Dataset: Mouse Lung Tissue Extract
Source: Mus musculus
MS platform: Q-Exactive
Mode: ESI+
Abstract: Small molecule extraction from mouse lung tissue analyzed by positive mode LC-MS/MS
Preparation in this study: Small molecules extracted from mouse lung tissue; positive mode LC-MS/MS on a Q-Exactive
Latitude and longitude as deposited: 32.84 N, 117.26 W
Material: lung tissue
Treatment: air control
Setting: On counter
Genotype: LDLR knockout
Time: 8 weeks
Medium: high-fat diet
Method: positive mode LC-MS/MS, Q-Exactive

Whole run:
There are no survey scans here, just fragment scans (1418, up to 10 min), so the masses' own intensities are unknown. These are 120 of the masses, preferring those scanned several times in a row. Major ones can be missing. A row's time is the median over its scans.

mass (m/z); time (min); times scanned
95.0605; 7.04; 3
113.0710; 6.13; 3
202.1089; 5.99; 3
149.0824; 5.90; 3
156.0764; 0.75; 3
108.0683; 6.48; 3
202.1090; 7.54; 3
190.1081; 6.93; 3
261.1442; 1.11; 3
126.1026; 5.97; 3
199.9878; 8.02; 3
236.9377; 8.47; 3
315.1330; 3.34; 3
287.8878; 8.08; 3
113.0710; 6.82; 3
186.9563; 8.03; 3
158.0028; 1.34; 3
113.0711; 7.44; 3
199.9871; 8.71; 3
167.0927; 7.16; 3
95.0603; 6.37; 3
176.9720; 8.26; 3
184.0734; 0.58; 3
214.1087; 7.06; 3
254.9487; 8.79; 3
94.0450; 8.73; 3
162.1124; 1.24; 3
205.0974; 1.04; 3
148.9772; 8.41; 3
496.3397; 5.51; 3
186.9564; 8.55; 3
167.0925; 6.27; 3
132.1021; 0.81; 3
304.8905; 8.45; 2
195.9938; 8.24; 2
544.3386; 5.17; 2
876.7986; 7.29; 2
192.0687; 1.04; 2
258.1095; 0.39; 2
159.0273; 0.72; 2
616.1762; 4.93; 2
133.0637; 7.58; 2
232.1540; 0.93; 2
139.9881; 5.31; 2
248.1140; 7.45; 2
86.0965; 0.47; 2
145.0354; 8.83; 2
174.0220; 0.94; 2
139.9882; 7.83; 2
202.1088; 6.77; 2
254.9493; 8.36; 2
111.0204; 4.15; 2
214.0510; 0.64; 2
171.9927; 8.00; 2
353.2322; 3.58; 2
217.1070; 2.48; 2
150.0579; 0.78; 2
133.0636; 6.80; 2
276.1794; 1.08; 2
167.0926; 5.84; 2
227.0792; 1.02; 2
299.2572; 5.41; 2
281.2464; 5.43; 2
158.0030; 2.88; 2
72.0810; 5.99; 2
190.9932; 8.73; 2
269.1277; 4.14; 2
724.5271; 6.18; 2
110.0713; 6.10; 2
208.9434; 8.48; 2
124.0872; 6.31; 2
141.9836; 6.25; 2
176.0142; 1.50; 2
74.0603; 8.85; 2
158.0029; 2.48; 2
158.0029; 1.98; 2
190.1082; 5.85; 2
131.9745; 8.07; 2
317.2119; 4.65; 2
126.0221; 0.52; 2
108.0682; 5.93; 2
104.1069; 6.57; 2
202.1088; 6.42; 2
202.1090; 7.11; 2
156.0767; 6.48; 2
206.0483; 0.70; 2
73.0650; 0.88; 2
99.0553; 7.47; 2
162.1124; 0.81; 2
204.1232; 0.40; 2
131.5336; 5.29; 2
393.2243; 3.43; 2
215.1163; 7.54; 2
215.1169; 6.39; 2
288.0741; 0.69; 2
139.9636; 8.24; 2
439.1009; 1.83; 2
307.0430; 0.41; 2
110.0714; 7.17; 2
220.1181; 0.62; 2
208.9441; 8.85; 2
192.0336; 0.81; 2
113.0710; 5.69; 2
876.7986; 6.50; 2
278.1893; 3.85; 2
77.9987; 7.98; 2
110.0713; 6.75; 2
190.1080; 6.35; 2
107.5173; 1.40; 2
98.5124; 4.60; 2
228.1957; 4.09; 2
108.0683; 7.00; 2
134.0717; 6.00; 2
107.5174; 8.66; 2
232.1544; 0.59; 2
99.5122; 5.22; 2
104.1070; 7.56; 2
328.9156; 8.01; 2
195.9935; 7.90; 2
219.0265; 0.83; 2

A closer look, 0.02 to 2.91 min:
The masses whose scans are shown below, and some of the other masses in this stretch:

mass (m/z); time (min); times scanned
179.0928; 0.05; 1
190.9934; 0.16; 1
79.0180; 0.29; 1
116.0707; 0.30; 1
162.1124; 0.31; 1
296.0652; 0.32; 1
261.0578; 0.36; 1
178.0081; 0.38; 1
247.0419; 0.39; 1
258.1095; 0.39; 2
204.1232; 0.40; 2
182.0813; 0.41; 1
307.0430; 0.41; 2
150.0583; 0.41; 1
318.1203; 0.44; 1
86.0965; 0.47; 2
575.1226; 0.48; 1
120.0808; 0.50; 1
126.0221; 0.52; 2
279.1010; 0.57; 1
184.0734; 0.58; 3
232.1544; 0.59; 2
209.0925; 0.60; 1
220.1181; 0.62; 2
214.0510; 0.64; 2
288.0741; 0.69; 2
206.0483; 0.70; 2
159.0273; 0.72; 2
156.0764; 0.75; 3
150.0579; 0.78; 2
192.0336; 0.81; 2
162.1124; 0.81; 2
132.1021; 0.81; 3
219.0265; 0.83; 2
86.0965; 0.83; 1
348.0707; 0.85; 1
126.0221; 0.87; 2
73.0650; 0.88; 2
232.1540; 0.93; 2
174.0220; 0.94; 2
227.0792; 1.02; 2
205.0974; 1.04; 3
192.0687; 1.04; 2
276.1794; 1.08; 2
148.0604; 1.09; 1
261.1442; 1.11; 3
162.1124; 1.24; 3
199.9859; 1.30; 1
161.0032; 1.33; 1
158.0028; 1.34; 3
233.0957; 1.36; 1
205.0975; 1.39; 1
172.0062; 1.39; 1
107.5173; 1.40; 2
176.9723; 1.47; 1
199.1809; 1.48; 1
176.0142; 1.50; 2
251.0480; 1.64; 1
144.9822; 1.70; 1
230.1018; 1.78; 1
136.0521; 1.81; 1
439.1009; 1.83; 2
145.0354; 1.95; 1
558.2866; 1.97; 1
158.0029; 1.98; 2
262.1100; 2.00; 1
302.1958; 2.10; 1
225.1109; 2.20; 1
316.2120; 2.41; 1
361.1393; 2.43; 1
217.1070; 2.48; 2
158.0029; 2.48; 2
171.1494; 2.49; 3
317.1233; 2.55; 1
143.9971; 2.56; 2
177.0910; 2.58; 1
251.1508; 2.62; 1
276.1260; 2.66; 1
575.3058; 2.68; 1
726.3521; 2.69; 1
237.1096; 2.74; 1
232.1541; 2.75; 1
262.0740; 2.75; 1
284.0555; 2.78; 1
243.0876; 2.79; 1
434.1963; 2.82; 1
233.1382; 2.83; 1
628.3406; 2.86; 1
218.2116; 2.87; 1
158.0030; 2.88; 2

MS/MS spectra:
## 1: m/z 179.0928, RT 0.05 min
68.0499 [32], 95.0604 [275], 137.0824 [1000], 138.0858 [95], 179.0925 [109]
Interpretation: Ion formula C8H11N4O+; adduct and structure open.
Fragment ions: 95.0604 C5H7N2+ loss of C3H4N2O | 137.0824 C6H9N4+ loss of C2H2O | 179.0925 precursor

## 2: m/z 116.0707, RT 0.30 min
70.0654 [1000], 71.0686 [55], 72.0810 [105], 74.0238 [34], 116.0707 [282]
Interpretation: Ion formula C5H10NO2+; adduct and structure open. Likely class: Carboxylic acids and derivatives. Possibly formed in the source.
Fragment ions: 70.0654 C4H8N+ loss of CH2O2 | 72.0810 C4H10N+ loss of CO2 | 116.0707 precursor

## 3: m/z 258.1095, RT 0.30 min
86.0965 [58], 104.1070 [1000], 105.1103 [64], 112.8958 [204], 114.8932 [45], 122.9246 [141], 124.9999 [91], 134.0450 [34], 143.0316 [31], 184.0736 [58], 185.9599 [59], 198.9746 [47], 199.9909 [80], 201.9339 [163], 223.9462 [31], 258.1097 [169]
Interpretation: Ion formula C8H21NO6P+; adduct and structure open. Likely class: Glycerophospholipids.
Fragment ions: 86.0965 C5H12N+ | 104.1070 C5H14NO+ | 124.9999 C2H6O4P+ | 184.0736 C5H15NO4P+ loss of C3H6O2 | 258.1097 precursor

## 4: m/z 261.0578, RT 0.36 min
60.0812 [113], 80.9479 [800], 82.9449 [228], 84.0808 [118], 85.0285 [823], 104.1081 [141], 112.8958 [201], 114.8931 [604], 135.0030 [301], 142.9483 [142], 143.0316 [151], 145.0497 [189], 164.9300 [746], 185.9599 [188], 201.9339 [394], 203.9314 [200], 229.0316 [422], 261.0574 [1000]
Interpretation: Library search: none. Formula: undetermined. Neutral losses: CH4O to 229.0316. Fragments with one fitting formula: 85.0285 C4H5O2+, 60.0812 C3H10N+.

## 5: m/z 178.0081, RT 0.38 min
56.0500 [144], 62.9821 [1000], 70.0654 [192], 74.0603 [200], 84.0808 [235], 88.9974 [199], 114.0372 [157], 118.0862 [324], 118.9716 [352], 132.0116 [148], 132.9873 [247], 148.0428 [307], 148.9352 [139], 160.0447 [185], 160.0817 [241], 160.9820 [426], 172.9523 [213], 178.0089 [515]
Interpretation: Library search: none. Formula: undetermined. Neutral losses: NH3 to 160.9820, CH3NO to 132.9873.

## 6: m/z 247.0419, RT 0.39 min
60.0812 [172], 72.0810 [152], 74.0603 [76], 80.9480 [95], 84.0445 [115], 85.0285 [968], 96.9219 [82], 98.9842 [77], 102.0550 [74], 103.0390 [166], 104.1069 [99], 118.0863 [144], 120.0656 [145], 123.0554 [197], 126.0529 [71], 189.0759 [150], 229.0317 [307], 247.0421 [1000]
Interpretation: Tentative composition C7H12NaO8+. This spectrum alone may not be enough to confirm it.
Fragment ions: 85.0285 C4H5O2+ | 103.0390 C4H7O3+ | 229.0317 C7H10NaO7+ loss of H2O | 247.0421 precursor

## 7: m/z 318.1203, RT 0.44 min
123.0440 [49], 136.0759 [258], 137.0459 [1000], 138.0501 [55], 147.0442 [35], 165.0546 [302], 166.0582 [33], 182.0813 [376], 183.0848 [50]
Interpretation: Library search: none. Formula: undetermined.

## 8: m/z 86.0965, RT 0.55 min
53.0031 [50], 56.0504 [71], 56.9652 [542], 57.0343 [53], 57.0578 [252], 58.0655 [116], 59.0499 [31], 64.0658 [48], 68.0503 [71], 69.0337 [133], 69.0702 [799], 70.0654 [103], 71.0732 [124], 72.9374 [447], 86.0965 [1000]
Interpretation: Ion formula C5H12N+; adduct and structure open. Possibly formed in the source.
Fragment ions: 56.0504 C3H6N+ loss of C2H6 | 58.0655 C3H8N+ loss of C2H4 | 69.0702 C5H9+ loss of NH3 | 70.0654 C4H8N+ loss of CH4 | 86.0965 precursor

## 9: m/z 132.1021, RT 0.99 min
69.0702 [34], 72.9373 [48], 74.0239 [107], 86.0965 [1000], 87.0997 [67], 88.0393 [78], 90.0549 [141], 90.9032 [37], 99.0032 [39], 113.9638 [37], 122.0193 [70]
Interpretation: Likely formula C6H13NO2 ([M+H]+, ion C6H14NO2+). Likely class: Carboxylic acids and derivatives.
Fragment ions: 74.0239 C2H4NO2+ loss of C4H10 | 86.0965 C5H12N+ loss of CH2O2 | 88.0393 C3H6NO2+ loss of C3H8 | 90.0549 C3H8NO2+ loss of C3H6
Candidates for C6H13NO2 [M+H]+, with the chance of each: 0.29 Leucine, CC(C)CC(N)C(=O)O | 0.13 Isoleucine, CCC(C)C(N)C(=O)O | 0.03 Norleucine, CCCCC(N)C(=O)O | 0.55 something else

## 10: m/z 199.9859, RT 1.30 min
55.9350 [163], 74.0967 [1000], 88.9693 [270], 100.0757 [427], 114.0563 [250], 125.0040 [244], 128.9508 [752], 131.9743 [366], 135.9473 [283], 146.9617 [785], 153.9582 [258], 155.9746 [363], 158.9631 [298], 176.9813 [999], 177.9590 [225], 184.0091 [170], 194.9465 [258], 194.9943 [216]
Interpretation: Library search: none. Formula: undetermined.

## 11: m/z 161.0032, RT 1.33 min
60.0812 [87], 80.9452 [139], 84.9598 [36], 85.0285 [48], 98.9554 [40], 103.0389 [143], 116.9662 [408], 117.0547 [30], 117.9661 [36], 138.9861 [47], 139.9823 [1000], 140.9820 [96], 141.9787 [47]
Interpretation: Likely inorganic or metal-containing ion.

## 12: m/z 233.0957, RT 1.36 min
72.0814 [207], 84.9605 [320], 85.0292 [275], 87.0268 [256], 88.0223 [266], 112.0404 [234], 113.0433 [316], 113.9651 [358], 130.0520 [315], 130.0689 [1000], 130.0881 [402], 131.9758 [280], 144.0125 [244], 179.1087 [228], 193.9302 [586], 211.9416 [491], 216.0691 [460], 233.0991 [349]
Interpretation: Likely formula C9H16N2O3S ([M+H]+, ion C9H17N2O3S+). Likely class: Carboxylic acids and derivatives.
Fragment ions: 72.0814 C4H10N+ | 85.0292 C4H5O2+ | 87.0268 C4H7S+ | 88.0223 C3H6NS+ | 112.0404 C5H6NO2+ | 113.0433 C6H9S+ | 113.9651 C3NO2S+ | 130.0689 C6H12NS+ | 131.9758 C3H2NO3S+ | 144.0125 C5H6NO2S+ loss of C4H11NO | 216.0691 C9H14NO3S+ loss of NH3
Candidates for C9H16N2O3S [M+H]+, with the chance of each: 0.13 CCCC1NC(C(=O)NCC(=O)O)CS1 (in silico) | 0.03 CC(C)C1NC(C(=O)NCC(=O)O)CS1 (in silico) | 0.84 something else

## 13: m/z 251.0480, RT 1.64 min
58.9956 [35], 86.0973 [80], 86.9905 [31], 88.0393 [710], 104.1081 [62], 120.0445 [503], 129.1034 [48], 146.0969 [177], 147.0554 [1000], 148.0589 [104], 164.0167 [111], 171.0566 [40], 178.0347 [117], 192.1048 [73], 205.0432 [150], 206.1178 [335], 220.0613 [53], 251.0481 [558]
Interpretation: Likely formula C11H10N2O3S ([M+H]+, ion C11H11N2O3S+).
Fragment ions: 88.0393 C3H6NO2+ | 120.0445 C7H6NO+ | 147.0554 C8H7N2O+ | 164.0167 C8H6NOS+ loss of C3H5NO2 | 205.0432 C10H9N2OS+ loss of CH2O2 | 251.0481 precursor

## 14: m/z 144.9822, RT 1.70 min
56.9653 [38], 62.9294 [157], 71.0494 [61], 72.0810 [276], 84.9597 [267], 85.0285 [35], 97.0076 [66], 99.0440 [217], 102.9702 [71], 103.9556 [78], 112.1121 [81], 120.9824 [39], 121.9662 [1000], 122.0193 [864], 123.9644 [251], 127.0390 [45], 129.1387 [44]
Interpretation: Likely inorganic or metal-containing ion.

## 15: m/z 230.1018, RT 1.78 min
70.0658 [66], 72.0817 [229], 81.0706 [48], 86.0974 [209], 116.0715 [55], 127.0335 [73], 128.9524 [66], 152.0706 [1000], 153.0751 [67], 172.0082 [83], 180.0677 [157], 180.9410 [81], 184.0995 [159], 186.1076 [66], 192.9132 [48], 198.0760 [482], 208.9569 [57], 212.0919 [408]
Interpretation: Likely formula C10H15NO5 ([M+H]+, ion C10H16NO5+).
Fragment ions: 70.0658 C4H8N+ | 72.0817 C4H10N+ | 81.0706 C6H9+ | 86.0974 C5H12N+ | 116.0715 C5H10NO2+ | 152.0706 C8H10NO2+ loss of C2H6O3 | 198.0760 C9H12NO4+ loss of CH4O | 212.0919 C10H14NO4+ loss of H2O

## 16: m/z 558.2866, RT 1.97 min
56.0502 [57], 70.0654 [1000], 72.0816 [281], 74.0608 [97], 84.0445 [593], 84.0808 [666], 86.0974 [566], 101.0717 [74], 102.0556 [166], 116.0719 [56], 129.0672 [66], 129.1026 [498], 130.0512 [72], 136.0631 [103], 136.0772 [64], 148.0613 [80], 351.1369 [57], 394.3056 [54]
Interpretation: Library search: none. Formula: undetermined. Fragments with one fitting formula: 116.0719 C5H10NO2+, 102.0556 C4H8NO2+, 101.0717 C4H9N2O+, 86.0974 C5H12N+, 84.0808 C5H10N+, 84.0445 C4H6NO+, 74.0608 C3H8NO+, 72.0816 C4H10N+, 70.0654 C4H8N+, 56.0502 C3H6N+.

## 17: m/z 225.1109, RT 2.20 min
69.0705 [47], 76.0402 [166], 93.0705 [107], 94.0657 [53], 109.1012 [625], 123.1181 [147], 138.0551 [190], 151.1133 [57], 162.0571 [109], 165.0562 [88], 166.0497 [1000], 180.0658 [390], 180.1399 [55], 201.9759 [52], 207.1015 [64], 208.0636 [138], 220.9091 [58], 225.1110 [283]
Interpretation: Tentative composition C12H17O4+. This spectrum alone may not be enough to confirm it. Much of the strong signal is not assigned to this ion.

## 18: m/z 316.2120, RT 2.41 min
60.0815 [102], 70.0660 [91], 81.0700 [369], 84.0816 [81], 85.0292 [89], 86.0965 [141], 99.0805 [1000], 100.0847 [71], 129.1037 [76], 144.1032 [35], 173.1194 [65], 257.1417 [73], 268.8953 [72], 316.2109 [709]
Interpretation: Ion formula C16H30NO5+; adduct and structure open. A better scan would help confirm this.
Fragment ions: 60.0815 C3H10N+ | 70.0660 C4H8N+ | 81.0700 C6H9+ | 84.0816 C5H10N+ | 85.0292 C4H5O2+ | 86.0965 C5H12N+ | 99.0805 C6H11O+ | 316.2109 precursor

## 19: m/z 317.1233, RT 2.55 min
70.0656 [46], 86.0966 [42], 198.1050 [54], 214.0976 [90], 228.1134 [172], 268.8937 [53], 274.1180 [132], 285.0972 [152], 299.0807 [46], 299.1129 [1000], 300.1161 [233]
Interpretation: Likely formula C15H16N4O4 ([M+H]+, ion C15H17N4O4+). Likely class: Pteridines and derivatives.
Fragment ions: 70.0656 C4H8N+ | 86.0966 C5H12N+ | 214.0976 C12H12N3O+ | 228.1134 C13H14N3O+ loss of C2H3NO3 | 274.1180 C14H16N3O3+ loss of HNCO | 285.0972 C14H13N4O3+ loss of CH4O | 299.1129 C15H15N4O3+ loss of H2O

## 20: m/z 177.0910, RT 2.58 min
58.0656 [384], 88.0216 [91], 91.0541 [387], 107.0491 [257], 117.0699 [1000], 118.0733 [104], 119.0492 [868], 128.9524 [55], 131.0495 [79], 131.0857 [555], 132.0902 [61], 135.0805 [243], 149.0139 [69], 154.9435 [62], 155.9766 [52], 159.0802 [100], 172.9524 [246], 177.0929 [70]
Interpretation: Ion formula C11H13O2+; adduct and structure open.
Fragment ions: 91.0541 C7H7+ loss of C4H6O2 | 107.0491 C7H7O+ loss of C4H6O | 117.0699 C9H9+ loss of C2H4O2 | 119.0492 C8H7O+ loss of C3H6O | 131.0495 C9H7O+ loss of C2H6O | 131.0857 C10H11+ loss of CH2O2 | 135.0805 C9H11O+ loss of C2H2O | 159.0802 C11H11O+ loss of H2O | 177.0929 precursor

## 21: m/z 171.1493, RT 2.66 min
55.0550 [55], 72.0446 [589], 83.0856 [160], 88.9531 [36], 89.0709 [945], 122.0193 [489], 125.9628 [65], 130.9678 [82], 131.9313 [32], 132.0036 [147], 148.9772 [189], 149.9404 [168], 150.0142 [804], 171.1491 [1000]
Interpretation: Ion formula C9H19N2O+; adduct and structure open. A better scan would help confirm this.

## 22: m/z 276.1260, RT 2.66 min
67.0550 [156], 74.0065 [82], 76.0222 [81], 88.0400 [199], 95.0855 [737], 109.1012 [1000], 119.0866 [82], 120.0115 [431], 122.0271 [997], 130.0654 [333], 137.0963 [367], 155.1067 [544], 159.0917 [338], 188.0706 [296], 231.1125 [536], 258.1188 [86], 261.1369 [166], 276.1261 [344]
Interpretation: Tentative composition C12H22NO4S+. Likely class: Carboxylic acids and derivatives.
Fragment ions: 67.0550 C5H7+ | 74.0065 C2H4NS+ | 76.0222 C2H6NS+ | 88.0400 C3H6NO2+ | 95.0855 C7H11+ | 109.1012 C8H13+ | 119.0866 C9H11+ | 120.0115 C3H6NO2S+ | 122.0271 C3H8NO2S+ | 130.0654 C9H8N+ | 137.0963 C9H13O+ | 155.1067 C9H15O2+ | 276.1261 precursor

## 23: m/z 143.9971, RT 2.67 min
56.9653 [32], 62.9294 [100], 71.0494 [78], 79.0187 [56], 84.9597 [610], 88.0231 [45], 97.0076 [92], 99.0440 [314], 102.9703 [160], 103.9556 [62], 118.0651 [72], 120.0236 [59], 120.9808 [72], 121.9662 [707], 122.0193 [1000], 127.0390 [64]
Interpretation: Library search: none. Formula: undetermined. Fragments with one fitting formula: 79.0187 C5H3O+.

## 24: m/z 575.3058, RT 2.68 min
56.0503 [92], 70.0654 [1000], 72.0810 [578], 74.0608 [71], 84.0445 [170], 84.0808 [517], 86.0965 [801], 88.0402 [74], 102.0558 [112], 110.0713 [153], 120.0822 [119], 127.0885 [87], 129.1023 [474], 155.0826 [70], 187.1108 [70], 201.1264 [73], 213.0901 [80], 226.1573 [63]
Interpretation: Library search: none. Formula: undetermined. Fragments with one fitting formula: 102.0558 C4H8NO2+, 88.0402 C3H6NO2+, 86.0965 C5H12N+, 84.0808 C5H10N+, 84.0445 C4H6NO+, 74.0608 C3H8NO+, 72.0810 C4H10N+, 70.0654 C4H8N+, 56.0503 C3H6N+.

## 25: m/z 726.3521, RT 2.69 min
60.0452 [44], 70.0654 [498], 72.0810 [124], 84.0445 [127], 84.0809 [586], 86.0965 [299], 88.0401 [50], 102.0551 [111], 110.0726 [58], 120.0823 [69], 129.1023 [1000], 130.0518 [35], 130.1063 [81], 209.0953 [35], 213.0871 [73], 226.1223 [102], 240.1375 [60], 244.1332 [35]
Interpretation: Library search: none. Formula: undetermined. Fragments with one fitting formula: 102.0551 C4H8NO2+, 86.0965 C5H12N+, 84.0809 C5H10N+, 84.0445 C4H6NO+, 72.0810 C4H10N+, 70.0654 C4H8N+.

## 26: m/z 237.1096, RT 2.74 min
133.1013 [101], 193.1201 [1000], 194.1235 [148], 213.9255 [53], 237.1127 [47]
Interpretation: Ion formula C11H18NaO4+; adduct and structure open.
Fragment ions: 133.1013 C10H13+ | 193.1201 C10H18NaO2+ loss of CO2

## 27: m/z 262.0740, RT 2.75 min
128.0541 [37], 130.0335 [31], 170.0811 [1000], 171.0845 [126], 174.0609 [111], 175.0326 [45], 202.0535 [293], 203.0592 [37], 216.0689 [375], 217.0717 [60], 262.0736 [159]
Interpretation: Ion formula C10H16NO5S+; adduct and structure open. Likely class: Carboxylic acids and derivatives.
Fragment ions: 170.0811 C8H12NO3+ loss of C2H4O2S | 202.0535 C8H12NO3S+ loss of C2H4O2 | 216.0689 C9H14NO3S+ loss of CH2O2 | 262.0736 precursor
Candidates for C10H17NO6S [M+H-H2O]+, with the chance of each: 0.06 O=C(O)CCCC(NC(CCS)C(=O)O)C(=O)O | 0.04 CSCCC(NC(CCC(=O)O)C(=O)O)C(=O)O | 0.90 something else

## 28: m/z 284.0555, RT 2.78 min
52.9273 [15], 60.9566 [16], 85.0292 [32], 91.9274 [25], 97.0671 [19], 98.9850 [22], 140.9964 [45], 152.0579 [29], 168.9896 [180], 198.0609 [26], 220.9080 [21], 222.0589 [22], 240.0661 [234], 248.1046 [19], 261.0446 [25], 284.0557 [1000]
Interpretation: Ion formula C10H15NNaO5S+; adduct and structure open. Likely class: Carboxylic acids and derivatives. This ion alone may not settle the call.
Fragment ions: 85.0292 C4H5O2+ | 240.0661 C9H15NNaO3S+ loss of CO2 | 284.0557 precursor

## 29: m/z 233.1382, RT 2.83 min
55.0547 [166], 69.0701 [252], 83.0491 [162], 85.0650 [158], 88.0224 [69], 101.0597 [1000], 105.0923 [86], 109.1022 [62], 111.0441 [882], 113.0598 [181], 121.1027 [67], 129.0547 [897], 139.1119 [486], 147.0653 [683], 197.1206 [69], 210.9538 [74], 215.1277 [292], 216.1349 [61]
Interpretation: Likely formula C11H20O5 ([M+H]+, ion C11H21O5+).
Fragment ions: 55.0547 C4H7+ | 69.0701 C5H9+ | 83.0491 C5H7O+ | 85.0650 C5H9O+ | 101.0597 C5H9O2+ | 105.0923 C5H13O2+ | 109.1022 C8H13+ | 111.0441 C6H7O2+ | 113.0598 C6H9O2+ | 129.0547 C6H9O3+ | 139.1119 C9H15O+ loss of C2H6O4 | 147.0653 C6H11O4+ loss of C5H10O | 215.1277 C11H19O4+ loss of H2O
Candidates for C11H20O5 [M+H]+, with the chance of each: 0.45 neopentyl glycol adipate, CC(C)(CO)COC(=O)CCCCC(=O)O | 0.55 something else

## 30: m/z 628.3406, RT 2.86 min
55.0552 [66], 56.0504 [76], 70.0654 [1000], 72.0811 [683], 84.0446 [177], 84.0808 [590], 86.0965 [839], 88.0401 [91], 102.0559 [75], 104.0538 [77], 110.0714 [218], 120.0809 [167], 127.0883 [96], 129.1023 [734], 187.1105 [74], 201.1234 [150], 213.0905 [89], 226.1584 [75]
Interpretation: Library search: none. Formula: undetermined. Fragments with one fitting formula: 120.0809 C8H10N+, 102.0559 C4H8NO2+, 88.0401 C3H6NO2+, 86.0965 C5H12N+, 84.0808 C5H10N+, 84.0446 C4H6NO+, 72.0811 C4H10N+, 70.0654 C4H8N+, 56.0504 C3H6N+, 55.0552 C4H7+.

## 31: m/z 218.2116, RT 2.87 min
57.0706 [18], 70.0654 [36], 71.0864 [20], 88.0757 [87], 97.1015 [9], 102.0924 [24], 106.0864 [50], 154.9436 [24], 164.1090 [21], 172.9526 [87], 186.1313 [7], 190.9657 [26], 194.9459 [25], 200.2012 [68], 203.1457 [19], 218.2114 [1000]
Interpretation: Ion formula C12H28NO2+; adduct and structure open.
Fragment ions: 57.0706 C4H9+ | 71.0864 C5H11+ | 97.1015 C7H13+ | 200.2012 C12H26NO+ loss of H2O | 218.2114 precursor

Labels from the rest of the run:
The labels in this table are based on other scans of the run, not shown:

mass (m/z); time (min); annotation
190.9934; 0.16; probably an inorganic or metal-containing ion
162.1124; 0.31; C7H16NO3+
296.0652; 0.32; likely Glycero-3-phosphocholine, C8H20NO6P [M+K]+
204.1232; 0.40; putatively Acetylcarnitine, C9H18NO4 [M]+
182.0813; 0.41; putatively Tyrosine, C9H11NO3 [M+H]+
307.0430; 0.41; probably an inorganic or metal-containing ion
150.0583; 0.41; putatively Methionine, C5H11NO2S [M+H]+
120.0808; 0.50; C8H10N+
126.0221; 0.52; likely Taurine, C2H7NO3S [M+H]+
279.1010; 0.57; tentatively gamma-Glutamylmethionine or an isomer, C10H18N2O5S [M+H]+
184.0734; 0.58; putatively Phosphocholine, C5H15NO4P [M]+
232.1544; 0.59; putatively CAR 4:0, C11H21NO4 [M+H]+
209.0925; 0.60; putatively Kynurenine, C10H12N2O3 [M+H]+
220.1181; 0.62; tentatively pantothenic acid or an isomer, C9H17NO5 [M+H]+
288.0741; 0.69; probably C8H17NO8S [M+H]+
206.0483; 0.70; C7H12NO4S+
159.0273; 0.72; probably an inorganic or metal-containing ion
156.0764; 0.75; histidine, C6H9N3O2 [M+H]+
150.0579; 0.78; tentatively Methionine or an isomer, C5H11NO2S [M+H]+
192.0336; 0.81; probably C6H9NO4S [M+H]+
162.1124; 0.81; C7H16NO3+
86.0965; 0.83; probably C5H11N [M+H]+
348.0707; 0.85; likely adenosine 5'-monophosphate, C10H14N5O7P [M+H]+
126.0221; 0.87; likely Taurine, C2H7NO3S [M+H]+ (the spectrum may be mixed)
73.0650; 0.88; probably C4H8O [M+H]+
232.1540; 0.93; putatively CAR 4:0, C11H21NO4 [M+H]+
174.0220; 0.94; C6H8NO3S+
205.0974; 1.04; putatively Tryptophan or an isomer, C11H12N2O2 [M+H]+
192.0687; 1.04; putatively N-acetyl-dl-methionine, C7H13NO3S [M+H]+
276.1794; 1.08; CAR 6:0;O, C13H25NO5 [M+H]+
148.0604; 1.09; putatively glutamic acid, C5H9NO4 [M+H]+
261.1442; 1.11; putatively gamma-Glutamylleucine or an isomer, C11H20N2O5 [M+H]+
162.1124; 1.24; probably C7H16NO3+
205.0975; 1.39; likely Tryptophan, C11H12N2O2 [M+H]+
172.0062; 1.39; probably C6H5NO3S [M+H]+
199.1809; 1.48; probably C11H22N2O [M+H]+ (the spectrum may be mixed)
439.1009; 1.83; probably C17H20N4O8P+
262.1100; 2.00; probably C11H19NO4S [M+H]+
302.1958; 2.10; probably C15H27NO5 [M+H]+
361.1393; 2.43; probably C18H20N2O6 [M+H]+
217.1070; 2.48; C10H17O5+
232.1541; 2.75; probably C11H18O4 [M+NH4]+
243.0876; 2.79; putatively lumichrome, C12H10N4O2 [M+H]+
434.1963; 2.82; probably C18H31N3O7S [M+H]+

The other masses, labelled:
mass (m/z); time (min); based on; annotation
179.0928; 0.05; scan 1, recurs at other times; C8H11N4O+ (perhaps background, or a peak's tail)
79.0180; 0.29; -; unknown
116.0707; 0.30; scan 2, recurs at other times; C5H10NO2+ (perhaps background, or a peak's tail)
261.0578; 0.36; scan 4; unknown
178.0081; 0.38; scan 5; unknown
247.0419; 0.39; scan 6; tentatively C7H12NaO8+
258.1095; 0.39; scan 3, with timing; probably [M+H]+ of the molecule that gives 296.0652 (likely Glycero-3-phosphocholine)
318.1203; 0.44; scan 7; unknown
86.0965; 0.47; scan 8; C5H12N+
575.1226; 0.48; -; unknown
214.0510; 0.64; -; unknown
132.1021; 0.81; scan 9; probably C6H13NO2 [M+H]+
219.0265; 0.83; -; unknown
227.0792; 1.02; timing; probably [M+Na]+ of the molecule that gives 205.0974 (putatively Tryptophan or an isomer)
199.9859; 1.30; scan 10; unknown
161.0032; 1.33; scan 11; probably an inorganic or metal-containing ion
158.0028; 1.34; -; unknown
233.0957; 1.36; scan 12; probably C9H16N2O3S [M+H]+
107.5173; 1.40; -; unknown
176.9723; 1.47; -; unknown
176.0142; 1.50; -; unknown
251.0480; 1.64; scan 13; probably C11H10N2O3S [M+H]+
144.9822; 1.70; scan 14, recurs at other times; probably an inorganic or metal-containing ion (perhaps background, or a peak's tail)
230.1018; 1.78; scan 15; probably C10H15NO5 [M+H]+
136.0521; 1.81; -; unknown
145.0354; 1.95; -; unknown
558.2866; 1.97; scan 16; unknown
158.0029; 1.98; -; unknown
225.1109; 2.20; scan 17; tentatively C12H17O4+ (the spectrum may be mixed)
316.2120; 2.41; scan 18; probably C16H30NO5+
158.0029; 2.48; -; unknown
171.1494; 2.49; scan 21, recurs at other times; probably C9H19N2O+ (perhaps background, or a peak's tail)
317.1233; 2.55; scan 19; probably C15H16N4O4 [M+H]+
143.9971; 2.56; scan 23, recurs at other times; unknown (perhaps background, or a peak's tail)
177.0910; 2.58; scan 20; C11H13O2+
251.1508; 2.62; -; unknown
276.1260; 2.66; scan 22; tentatively C12H22NO4S+
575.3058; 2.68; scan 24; unknown
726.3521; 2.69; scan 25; unknown
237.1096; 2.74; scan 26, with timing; probably [M+Na]+ of the molecule that gives 232.1541 (C11H18O4)
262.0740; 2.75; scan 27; C10H16NO5S+
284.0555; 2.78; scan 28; probably C10H15NNaO5S+
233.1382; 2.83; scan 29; probably C11H20O5 [M+H]+
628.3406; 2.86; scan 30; unknown
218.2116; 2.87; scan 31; C12H28NO2+
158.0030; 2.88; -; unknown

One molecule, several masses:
- At 0.32 min, 2 masses probably come from one molecule, likely Glycero-3-phosphocholine (C8H20NO6P): 296.0652 [M+K]+ and 258.1095 [M+H]+.
- At 1.04 min, 2 masses probably come from one molecule, putatively Tryptophan or an isomer (C11H12N2O2): 205.0974 [M+H]+ and 227.0792 [M+Na]+.
- At 2.75 min, 2 masses probably come from one molecule, C11H18O4: 232.1541 [M+NH4]+ and 237.1096 [M+Na]+.